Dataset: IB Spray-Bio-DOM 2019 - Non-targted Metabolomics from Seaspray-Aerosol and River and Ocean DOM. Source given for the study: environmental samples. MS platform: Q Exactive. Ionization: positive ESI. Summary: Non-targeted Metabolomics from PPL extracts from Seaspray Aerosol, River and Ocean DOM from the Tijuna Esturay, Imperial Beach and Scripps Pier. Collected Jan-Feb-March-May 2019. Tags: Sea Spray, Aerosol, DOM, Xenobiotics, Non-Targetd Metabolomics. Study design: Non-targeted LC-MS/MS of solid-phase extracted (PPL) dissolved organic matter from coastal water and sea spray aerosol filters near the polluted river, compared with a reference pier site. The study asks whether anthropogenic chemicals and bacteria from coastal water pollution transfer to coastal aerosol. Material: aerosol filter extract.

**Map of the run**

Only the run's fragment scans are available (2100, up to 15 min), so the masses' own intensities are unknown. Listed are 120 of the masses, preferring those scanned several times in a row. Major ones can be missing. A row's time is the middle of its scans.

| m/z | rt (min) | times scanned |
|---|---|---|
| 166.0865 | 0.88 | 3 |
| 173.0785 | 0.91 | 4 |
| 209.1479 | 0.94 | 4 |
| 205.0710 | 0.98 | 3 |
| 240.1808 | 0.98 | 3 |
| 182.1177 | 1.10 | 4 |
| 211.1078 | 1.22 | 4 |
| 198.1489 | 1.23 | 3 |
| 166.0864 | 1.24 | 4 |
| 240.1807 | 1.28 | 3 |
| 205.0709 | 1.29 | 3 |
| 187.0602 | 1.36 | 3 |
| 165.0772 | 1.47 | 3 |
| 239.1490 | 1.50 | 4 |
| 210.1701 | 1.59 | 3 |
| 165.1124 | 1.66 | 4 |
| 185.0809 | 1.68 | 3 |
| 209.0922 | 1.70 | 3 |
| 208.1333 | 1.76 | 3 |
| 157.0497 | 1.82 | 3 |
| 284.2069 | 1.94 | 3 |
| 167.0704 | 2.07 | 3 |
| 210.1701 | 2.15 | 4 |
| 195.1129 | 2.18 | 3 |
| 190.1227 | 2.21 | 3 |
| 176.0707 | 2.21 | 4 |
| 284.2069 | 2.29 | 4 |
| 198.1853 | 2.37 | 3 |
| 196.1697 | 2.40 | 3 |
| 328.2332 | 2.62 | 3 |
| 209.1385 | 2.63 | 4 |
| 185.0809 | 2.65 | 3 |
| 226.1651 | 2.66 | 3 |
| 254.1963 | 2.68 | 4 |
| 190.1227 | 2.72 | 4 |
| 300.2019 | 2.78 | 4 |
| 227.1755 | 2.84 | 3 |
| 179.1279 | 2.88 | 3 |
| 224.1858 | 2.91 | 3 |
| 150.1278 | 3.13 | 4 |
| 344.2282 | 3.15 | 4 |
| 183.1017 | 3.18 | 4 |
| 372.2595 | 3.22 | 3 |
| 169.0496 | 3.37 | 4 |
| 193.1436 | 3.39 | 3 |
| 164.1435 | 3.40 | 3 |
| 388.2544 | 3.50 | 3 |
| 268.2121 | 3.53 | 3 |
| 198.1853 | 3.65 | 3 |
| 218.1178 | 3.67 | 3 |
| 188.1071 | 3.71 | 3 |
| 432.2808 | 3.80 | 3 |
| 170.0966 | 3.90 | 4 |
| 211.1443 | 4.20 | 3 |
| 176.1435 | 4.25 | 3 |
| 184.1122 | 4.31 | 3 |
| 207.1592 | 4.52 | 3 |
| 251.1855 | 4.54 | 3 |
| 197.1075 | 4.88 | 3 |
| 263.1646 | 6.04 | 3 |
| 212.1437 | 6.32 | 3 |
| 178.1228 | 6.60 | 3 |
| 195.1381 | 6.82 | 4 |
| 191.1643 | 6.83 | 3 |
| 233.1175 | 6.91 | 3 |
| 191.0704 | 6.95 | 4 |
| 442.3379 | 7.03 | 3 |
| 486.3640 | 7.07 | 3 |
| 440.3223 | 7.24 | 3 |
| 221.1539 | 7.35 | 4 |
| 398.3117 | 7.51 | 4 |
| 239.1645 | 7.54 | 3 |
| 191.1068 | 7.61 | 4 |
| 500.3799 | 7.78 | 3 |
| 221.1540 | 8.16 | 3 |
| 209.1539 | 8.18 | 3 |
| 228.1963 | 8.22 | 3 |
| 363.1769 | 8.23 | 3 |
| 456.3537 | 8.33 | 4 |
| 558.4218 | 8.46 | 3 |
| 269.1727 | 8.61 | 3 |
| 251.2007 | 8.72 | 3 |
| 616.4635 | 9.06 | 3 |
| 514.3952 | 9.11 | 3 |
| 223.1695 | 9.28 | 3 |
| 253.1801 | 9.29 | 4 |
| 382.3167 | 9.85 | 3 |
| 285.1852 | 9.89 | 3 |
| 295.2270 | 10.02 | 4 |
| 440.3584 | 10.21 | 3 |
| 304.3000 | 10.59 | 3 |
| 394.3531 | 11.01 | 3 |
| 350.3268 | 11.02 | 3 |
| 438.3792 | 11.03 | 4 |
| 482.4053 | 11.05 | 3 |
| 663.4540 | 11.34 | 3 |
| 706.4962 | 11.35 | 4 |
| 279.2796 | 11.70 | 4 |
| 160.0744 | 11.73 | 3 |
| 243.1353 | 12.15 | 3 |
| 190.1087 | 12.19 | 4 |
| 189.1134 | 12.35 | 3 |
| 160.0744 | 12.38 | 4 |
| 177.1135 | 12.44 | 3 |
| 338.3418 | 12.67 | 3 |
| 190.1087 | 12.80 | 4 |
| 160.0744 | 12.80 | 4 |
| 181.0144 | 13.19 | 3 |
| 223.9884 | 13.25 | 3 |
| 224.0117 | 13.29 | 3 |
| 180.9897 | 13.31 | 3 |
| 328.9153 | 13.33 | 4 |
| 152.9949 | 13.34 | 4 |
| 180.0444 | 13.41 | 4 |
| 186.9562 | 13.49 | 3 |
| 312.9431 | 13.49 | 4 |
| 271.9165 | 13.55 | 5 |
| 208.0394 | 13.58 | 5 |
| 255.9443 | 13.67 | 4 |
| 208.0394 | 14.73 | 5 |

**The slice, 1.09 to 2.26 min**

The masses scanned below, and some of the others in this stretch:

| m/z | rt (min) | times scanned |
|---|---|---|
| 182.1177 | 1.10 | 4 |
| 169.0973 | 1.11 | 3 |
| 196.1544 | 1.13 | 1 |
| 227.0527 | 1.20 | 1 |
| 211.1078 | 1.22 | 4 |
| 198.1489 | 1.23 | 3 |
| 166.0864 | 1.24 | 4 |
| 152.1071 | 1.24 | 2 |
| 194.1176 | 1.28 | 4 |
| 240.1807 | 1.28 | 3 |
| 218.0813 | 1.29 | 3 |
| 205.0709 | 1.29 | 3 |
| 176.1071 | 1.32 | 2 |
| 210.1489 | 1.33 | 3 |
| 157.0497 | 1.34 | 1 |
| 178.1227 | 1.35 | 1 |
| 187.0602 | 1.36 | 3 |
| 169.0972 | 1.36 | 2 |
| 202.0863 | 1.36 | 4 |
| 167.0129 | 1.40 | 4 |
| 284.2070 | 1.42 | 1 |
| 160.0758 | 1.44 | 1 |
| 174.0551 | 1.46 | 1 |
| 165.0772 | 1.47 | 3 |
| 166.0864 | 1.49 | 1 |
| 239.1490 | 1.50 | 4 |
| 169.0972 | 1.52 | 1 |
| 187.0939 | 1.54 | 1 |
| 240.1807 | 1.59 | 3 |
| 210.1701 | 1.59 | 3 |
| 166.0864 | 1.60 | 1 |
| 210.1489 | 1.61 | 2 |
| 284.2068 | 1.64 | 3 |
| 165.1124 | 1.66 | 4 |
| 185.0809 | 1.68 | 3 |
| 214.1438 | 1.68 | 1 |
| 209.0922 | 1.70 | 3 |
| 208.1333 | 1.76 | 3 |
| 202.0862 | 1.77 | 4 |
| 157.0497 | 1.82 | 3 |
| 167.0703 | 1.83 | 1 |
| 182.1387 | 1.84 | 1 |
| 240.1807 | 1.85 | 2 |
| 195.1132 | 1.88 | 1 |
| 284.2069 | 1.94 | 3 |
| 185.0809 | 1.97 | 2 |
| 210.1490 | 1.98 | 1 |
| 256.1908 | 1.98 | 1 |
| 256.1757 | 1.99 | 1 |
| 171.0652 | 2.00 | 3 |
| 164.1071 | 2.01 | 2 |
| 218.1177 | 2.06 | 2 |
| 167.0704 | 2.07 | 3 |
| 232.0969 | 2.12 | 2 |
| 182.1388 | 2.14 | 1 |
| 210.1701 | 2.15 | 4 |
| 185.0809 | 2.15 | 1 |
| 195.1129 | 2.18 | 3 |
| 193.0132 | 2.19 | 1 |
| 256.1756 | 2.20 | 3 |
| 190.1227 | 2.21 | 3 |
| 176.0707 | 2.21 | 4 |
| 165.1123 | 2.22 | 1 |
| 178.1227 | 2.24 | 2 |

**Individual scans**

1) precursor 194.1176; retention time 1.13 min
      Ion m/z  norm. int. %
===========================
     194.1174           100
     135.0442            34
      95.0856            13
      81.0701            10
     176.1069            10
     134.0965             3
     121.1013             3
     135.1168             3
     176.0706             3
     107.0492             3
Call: Composition C11H16NO2+; not identified further.
Peaks:
m/z 81.0701 C6H9+
m/z 95.0856 C7H11+
m/z 107.0492 C7H7O+
m/z 134.0965 C9H12N+
m/z 135.0442 C8H7O2+
m/z 135.1168 C10H15+
m/z 176.1069 C11H14NO+
m/z 194.1174 C11H16NO2+ precursor

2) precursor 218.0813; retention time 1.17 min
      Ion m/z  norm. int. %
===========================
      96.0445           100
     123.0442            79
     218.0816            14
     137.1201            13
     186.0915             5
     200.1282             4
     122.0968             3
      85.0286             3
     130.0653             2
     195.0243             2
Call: Composition C12H12NO3+; not identified further.
Peaks:
m/z 96.0445 C5H6NO+
m/z 123.0442 C7H7O2+
m/z 218.0816 C12H12NO3+ precursor

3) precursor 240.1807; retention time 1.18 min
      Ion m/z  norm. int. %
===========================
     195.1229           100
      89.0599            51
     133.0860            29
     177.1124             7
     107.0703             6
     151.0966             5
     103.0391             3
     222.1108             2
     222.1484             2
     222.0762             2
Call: C10H26NO5+; most likely C10H22O5 as [M+NH4]+. No structure assigned. Class: Organooxygen compounds.
Structure candidates for C10H22O5 [M+NH4]+, most likely first:
3,6,9,12-Tetraoxatetradecan-1-ol, CCOCCOCCOCCOCCO, p=0.43
other, p=0.57
Peaks:
m/z 89.0599 C4H9O2+
m/z 107.0703 C4H11O3+
m/z 151.0966 C6H15O4+
m/z 177.1124 C8H17O4+
m/z 195.1229 C8H19O5+

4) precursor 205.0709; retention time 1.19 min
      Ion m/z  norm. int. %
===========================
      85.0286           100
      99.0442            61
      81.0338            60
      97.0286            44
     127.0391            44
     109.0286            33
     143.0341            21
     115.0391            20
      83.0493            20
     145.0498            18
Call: Composition C8H13O6+; not identified further.
Peaks:
m/z 81.0338 C5H5O+
m/z 83.0493 C5H7O+
m/z 85.0286 C4H5O2+
m/z 97.0286 C5H5O2+
m/z 99.0442 C5H7O2+
m/z 109.0286 C6H5O2+
m/z 115.0391 C5H7O3+
m/z 127.0391 C6H7O3+
m/z 143.0341 C6H7O4+
m/z 145.0498 C6H9O4+

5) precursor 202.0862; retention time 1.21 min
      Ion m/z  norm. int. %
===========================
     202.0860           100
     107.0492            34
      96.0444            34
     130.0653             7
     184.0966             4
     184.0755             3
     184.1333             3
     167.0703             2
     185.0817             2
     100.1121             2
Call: Composition C12H12NO2+; not identified further.
Peaks:
m/z 96.0444 C5H6NO+
m/z 107.0492 C7H7O+
m/z 130.0653 C9H8N+
m/z 184.0755 C12H10NO+
m/z 202.0860 C12H12NO2+ precursor

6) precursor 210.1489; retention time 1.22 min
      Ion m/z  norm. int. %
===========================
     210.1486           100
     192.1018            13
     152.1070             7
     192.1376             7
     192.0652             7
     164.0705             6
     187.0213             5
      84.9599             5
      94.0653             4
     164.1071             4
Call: Ion formula probably C12H20NO2+.

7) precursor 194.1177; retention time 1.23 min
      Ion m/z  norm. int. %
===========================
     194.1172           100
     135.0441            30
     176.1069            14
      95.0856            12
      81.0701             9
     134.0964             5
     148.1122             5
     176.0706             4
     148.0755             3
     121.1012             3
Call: Composition C11H16NO2+; not identified further.
Peaks:
m/z 81.0701 C6H9+
m/z 95.0856 C7H11+
m/z 134.0964 C9H12N+
m/z 135.0441 C8H7O2+
m/z 148.0755 C9H10NO+
m/z 148.1122 C10H14N+
m/z 176.1069 C11H14NO+
m/z 194.1172 C11H16NO2+ precursor

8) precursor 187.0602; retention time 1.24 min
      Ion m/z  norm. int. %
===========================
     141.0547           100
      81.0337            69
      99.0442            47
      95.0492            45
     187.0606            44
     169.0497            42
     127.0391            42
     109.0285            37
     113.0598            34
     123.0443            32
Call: Composition C8H11O5+; not identified further.
Peaks:
m/z 81.0337 C5H5O+
m/z 95.0492 C6H7O+
m/z 99.0442 C5H7O2+
m/z 109.0285 C6H5O2+
m/z 113.0598 C6H9O2+
m/z 123.0443 C7H7O2+
m/z 127.0391 C6H7O3+
m/z 141.0547 C7H9O3+
m/z 169.0497 C8H9O4+
m/z 187.0606 C8H11O5+ precursor

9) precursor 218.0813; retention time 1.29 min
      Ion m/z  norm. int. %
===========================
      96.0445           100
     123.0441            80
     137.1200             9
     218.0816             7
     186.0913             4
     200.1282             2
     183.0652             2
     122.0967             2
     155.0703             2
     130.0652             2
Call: Composition C12H12NO3+; not identified further.
Peaks:
m/z 96.0445 C5H6NO+
m/z 123.0441 C7H7O2+
m/z 218.0816 C12H12NO3+ precursor

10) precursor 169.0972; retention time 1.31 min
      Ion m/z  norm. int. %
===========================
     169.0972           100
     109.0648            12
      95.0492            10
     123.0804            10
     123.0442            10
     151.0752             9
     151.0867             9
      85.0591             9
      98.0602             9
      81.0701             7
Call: Composition C8H13N2O2+; not identified further.
Peaks:
m/z 81.0701 C6H9+
m/z 95.0492 C6H7O+
m/z 98.0602 C5H8NO+
m/z 109.0648 C7H9O+
m/z 123.0442 C7H7O2+
m/z 151.0867 C8H11N2O+
m/z 169.0972 C8H13N2O2+ precursor

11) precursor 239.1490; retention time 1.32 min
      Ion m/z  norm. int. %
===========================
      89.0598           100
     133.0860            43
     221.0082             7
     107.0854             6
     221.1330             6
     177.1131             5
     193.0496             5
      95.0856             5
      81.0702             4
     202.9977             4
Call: [M+H]+ of C10H22O6; a weak lead is pentaethylene glycol, OCCOCCOCCOCCOCCO or something close to it. Class: Organooxygen compounds.
Structure candidates for C10H22O6 [M+H]+, most likely first:
pentaethylene glycol, OCCOCCOCCOCCOCCO, p=0.43
other, p=0.57
Peaks:
m/z 81.0702 C6H9+
m/z 89.0598 C4H9O2+
m/z 95.0856 C7H11+
m/z 107.0854 C8H11+
m/z 133.0860 C6H13O3+
m/z 177.1131 C8H17O4+

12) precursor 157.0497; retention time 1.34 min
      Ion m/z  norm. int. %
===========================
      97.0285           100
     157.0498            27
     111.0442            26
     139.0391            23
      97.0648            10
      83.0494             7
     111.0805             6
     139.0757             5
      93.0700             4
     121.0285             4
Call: Composition C7H9O4+; not identified further.
Peaks:
m/z 83.0494 C5H7O+
m/z 97.0285 C5H5O2+
m/z 111.0442 C6H7O2+
m/z 139.0391 C7H7O3+
m/z 157.0498 C7H9O4+ precursor

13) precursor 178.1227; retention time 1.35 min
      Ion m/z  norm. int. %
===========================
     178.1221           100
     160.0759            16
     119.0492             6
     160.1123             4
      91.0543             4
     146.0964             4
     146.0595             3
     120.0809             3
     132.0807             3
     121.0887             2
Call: Composition C11H16NO+; not identified further.
Peaks:
m/z 91.0543 C7H7+
m/z 119.0492 C8H7O+
m/z 120.0809 C8H10N+
m/z 132.0807 C9H10N+
m/z 146.0964 C10H12N+
m/z 160.1123 C11H14N+
m/z 178.1221 C11H16NO+ precursor

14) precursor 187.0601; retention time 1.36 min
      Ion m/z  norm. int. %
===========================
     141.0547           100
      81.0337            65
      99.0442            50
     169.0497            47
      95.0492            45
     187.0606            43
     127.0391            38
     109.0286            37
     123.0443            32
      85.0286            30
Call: Composition C8H11O5+; not identified further.
Peaks:
m/z 81.0337 C5H5O+
m/z 85.0286 C4H5O2+
m/z 95.0492 C6H7O+
m/z 99.0442 C5H7O2+
m/z 109.0286 C6H5O2+
m/z 123.0443 C7H7O2+
m/z 127.0391 C6H7O3+
m/z 141.0547 C7H9O3+
m/z 169.0497 C8H9O4+
m/z 187.0606 C8H11O5+ precursor

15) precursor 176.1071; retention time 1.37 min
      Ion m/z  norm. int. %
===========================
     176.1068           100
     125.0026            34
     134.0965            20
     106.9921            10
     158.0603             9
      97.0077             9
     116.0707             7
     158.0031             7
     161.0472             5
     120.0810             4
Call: Composition C11H14NO+; not identified further.

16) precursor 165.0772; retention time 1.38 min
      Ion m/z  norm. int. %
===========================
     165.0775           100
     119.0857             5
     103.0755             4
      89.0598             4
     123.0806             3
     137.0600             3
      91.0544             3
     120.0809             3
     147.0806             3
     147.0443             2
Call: Low-mass fragments fit 137.0600 C8H9O2+, 123.0806 C8H11O+, 120.0809 C8H10N+, 119.0857 C9H11+, 103.0755 C5H11O2+, 91.0544 C7H7+, 89.0598 C4H9O2+.

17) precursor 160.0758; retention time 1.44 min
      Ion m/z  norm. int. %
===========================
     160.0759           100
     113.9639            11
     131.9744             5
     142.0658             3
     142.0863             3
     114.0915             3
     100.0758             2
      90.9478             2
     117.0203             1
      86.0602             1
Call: C10H10NO+; most likely C10H9NO as [M+H]+. No structure assigned.

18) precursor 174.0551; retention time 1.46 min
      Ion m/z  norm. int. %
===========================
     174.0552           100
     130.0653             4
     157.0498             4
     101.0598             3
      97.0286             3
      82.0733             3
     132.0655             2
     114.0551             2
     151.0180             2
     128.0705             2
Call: C10H8NO2+; most likely C10H7NO2 as [M+H]+. No structure assigned.

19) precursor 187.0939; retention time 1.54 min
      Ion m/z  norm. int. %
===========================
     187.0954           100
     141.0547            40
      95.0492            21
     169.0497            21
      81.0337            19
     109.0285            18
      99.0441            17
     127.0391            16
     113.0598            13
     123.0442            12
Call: Composition C7H16NaO4+; not identified further. This ion alone may not settle the call.

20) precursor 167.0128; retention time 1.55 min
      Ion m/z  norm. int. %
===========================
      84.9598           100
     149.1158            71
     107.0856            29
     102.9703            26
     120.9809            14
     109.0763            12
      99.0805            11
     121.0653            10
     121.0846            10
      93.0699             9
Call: Likely inorganic or metal-containing ion. A better scan would help confirm this.

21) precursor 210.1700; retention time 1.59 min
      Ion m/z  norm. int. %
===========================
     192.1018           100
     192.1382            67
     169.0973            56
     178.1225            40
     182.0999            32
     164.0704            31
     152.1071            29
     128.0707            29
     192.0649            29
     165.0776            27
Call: No confident match or formula.

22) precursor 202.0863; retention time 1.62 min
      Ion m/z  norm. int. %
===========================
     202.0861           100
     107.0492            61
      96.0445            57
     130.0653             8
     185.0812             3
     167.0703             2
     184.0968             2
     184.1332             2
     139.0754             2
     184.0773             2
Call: Composition C12H12NO2+; not identified further.
Peaks:
m/z 96.0445 C5H6NO+
m/z 107.0492 C7H7O+
m/z 130.0653 C9H8N+
m/z 202.0861 C12H12NO2+ precursor

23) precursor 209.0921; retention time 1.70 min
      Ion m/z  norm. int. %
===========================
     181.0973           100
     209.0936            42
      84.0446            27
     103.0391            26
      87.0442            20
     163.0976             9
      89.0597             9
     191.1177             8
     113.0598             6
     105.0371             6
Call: Composition C10H13N2O3+; not identified further.
Peaks:
m/z 84.0446 C4H6NO+
m/z 87.0442 C4H7O2+
m/z 89.0597 C4H9O2+
m/z 103.0391 C4H7O3+
m/z 113.0598 C6H9O2+
m/z 181.0973 C9H13N2O2+
m/z 209.0936 C10H13N2O3+ precursor

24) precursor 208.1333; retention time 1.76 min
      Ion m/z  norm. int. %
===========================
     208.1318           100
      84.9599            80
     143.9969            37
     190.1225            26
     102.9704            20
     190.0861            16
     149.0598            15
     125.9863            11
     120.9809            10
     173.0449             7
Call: Neutral losses: H2O to 190.1225, C3H9N to 149.0598.

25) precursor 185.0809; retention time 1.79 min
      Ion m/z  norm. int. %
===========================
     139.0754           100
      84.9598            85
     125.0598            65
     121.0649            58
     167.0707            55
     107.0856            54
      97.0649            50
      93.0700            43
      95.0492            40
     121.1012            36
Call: C9H13O4+; most likely C9H12O4 as [M+H]+. No structure assigned.
Peaks:
m/z 93.0700 C7H9+
m/z 95.0492 C6H7O+
m/z 97.0649 C6H9O+
m/z 107.0856 C8H11+
m/z 121.0649 C8H9O+
m/z 125.0598 C7H9O2+
m/z 139.0754 C8H11O2+
m/z 167.0707 C9H11O3+

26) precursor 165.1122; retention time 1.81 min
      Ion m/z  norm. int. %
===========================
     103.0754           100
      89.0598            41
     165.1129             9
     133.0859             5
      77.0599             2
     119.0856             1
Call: Composition C7H17O4+; not identified further. Class: Organooxygen compounds.
Peaks:
m/z 89.0598 C4H9O2+
m/z 103.0754 C5H11O2+
m/z 133.0859 C6H13O3+
m/z 165.1129 C7H17O4+ precursor

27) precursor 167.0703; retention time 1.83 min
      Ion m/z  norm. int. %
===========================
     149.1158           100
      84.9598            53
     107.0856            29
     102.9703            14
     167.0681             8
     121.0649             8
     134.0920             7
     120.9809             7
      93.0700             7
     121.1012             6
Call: C9H11O3+; most likely C9H10O3 as [M+H]+. No structure assigned. Some main peaks are unassigned, so the spectrum may be mixed.

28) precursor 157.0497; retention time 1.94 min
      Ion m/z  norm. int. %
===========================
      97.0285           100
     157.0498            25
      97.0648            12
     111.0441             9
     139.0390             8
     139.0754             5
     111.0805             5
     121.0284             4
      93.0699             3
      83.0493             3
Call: Composition C7H9O4+; not identified further.
Peaks:
m/z 97.0285 C5H5O2+
m/z 111.0441 C6H7O2+
m/z 121.0284 C7H5O2+
m/z 139.0390 C7H7O3+
m/z 157.0498 C7H9O4+ precursor

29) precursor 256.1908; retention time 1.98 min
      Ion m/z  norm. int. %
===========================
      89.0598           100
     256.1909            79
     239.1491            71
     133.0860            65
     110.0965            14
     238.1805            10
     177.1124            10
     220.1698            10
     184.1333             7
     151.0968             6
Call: Composition C14H26NO3+; not identified further.
Peaks:
m/z 184.1333 C10H18NO2+
m/z 220.1698 C14H22NO+
m/z 238.1805 C14H24NO2+
m/z 256.1909 C14H26NO3+ precursor

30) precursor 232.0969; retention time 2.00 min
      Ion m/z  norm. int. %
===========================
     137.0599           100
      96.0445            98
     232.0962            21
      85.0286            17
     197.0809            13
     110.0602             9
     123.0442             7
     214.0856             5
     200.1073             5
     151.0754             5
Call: Composition C13H14NO3+; not identified further.
Peaks:
m/z 85.0286 C4H5O2+
m/z 96.0445 C5H6NO+
m/z 110.0602 C6H8NO+
m/z 123.0442 C7H7O2+
m/z 137.0599 C8H9O2+
m/z 151.0754 C9H11O2+
m/z 214.0856 C13H12NO2+
m/z 232.0962 C13H14NO3+ precursor

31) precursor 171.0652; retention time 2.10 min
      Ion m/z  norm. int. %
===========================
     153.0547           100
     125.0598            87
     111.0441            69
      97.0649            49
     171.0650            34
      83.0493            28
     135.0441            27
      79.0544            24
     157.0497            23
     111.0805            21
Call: Composition C8H11O4+; not identified further.
Peaks:
m/z 79.0544 C6H7+
m/z 83.0493 C5H7O+
m/z 97.0649 C6H9O+
m/z 111.0441 C6H7O2+
m/z 125.0598 C7H9O2+
m/z 135.0441 C8H7O2+
m/z 153.0547 C8H9O3+
m/z 157.0497 C7H9O4+
m/z 171.0650 C8H11O4+ precursor

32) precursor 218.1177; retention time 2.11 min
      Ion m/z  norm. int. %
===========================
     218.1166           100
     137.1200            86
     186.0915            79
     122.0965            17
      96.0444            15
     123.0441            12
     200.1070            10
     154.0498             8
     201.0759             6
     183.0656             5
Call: Composition C13H16NO2+; not identified further.
Peaks:
m/z 96.0444 C5H6NO+
m/z 122.0965 C8H12N+
m/z 123.0441 C7H7O2+
m/z 186.0915 C12H12NO+
m/z 200.1070 C13H14NO+
m/z 218.1166 C13H16NO2+ precursor

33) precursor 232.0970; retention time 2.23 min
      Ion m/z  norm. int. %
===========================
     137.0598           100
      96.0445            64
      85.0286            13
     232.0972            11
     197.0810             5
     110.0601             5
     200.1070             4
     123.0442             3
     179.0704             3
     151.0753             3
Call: Composition C13H14NO3+; not identified further.
Peaks:
m/z 85.0286 C4H5O2+
m/z 96.0445 C5H6NO+
m/z 110.0601 C6H8NO+
m/z 137.0598 C8H9O2+
m/z 232.0972 C13H14NO3+ precursor

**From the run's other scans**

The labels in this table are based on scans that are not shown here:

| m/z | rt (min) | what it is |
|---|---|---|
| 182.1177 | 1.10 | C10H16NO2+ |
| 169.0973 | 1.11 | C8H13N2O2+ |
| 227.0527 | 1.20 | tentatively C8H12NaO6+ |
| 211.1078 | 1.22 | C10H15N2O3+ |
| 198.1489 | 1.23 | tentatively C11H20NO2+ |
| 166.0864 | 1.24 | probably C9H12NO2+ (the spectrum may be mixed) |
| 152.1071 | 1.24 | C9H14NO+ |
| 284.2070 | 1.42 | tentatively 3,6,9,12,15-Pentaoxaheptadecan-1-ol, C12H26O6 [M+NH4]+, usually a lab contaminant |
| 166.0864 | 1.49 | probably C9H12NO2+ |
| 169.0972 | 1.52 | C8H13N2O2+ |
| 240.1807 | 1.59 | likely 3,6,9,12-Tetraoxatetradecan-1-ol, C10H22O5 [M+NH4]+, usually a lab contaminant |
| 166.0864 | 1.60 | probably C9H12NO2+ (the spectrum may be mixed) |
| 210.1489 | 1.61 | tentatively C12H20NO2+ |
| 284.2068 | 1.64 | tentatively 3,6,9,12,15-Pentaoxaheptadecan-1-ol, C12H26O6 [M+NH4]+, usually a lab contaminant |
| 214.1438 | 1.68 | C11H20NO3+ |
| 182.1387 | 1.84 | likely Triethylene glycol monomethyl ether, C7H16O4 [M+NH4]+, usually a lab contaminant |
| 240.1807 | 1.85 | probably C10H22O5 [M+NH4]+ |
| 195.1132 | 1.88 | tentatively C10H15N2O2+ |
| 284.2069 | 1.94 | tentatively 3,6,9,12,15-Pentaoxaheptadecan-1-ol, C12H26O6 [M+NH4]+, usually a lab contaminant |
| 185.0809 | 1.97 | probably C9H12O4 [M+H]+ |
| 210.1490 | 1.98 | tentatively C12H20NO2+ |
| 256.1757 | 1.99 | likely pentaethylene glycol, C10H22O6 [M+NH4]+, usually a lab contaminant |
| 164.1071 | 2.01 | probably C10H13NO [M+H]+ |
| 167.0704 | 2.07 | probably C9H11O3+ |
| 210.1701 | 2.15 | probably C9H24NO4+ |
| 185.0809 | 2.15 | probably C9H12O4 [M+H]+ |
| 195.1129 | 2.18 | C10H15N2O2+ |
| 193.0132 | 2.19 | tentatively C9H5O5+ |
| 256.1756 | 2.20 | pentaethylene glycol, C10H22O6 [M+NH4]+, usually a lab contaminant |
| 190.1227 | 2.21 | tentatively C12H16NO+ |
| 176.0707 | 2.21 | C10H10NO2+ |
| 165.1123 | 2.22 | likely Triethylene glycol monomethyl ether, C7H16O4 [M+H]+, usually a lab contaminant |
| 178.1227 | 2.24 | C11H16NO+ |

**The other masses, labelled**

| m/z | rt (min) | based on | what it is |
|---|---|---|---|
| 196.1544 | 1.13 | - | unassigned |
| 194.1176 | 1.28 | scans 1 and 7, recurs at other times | C11H16NO2+ (perhaps background, or a peak's tail) |
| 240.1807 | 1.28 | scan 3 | probably C10H22O5 [M+NH4]+ |
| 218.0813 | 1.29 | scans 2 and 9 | C12H12NO3+ |
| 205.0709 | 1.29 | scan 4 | C8H13O6+ |
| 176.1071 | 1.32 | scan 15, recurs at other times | probably C11H14NO+ (perhaps background, or a peak's tail) |
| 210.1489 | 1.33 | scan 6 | tentatively C12H20NO2+ |
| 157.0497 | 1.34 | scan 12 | C7H9O4+ |
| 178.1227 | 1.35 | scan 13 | C11H16NO+ |
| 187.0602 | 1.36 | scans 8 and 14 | C8H11O5+ |
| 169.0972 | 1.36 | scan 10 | C8H13N2O2+ |
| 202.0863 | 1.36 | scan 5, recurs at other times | C12H12NO2+ (perhaps background, or a peak's tail) |
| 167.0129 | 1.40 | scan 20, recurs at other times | probably an inorganic or metal-containing ion (perhaps background, or a peak's tail) |
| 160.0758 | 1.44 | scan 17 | probably C10H9NO [M+H]+ |
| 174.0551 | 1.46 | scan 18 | probably C10H7NO2 [M+H]+ |
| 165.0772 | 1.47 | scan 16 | unassigned |
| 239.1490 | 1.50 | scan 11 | tentatively pentaethylene glycol or an isomer, C10H22O6 [M+H]+, usually a lab contaminant |
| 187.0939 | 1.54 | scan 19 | probably C7H16NaO4+ |
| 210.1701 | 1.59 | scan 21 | unassigned |
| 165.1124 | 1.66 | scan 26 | C7H17O4+ |
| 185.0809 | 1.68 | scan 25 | probably C9H12O4 [M+H]+ |
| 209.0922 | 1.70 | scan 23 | C10H13N2O3+ |
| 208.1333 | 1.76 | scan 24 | unassigned |
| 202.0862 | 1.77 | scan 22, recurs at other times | C12H12NO2+ (perhaps background, or a peak's tail) |
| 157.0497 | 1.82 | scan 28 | C7H9O4+ |
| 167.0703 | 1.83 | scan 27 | probably C9H10O3 [M+H]+ (the spectrum may be mixed) |
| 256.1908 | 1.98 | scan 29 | C14H26NO3+ |
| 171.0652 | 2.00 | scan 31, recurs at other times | C8H11O4+ (perhaps background, or a peak's tail) |
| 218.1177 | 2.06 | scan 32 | C13H16NO2+ |
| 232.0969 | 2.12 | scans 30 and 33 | C13H14NO3+ |
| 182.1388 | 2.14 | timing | probably [M+NH4]+ of the molecule that gives 165.1123 (likely Triethylene glycol monomethyl ether), usually a lab contaminant |

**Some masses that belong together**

- At 2.22 min, 2 masses probably come from one molecule, likely Triethylene glycol monomethyl ether (C7H16O4), usually a lab contaminant: 165.1123 [M+H]+ and 182.1388 [M+NH4]+.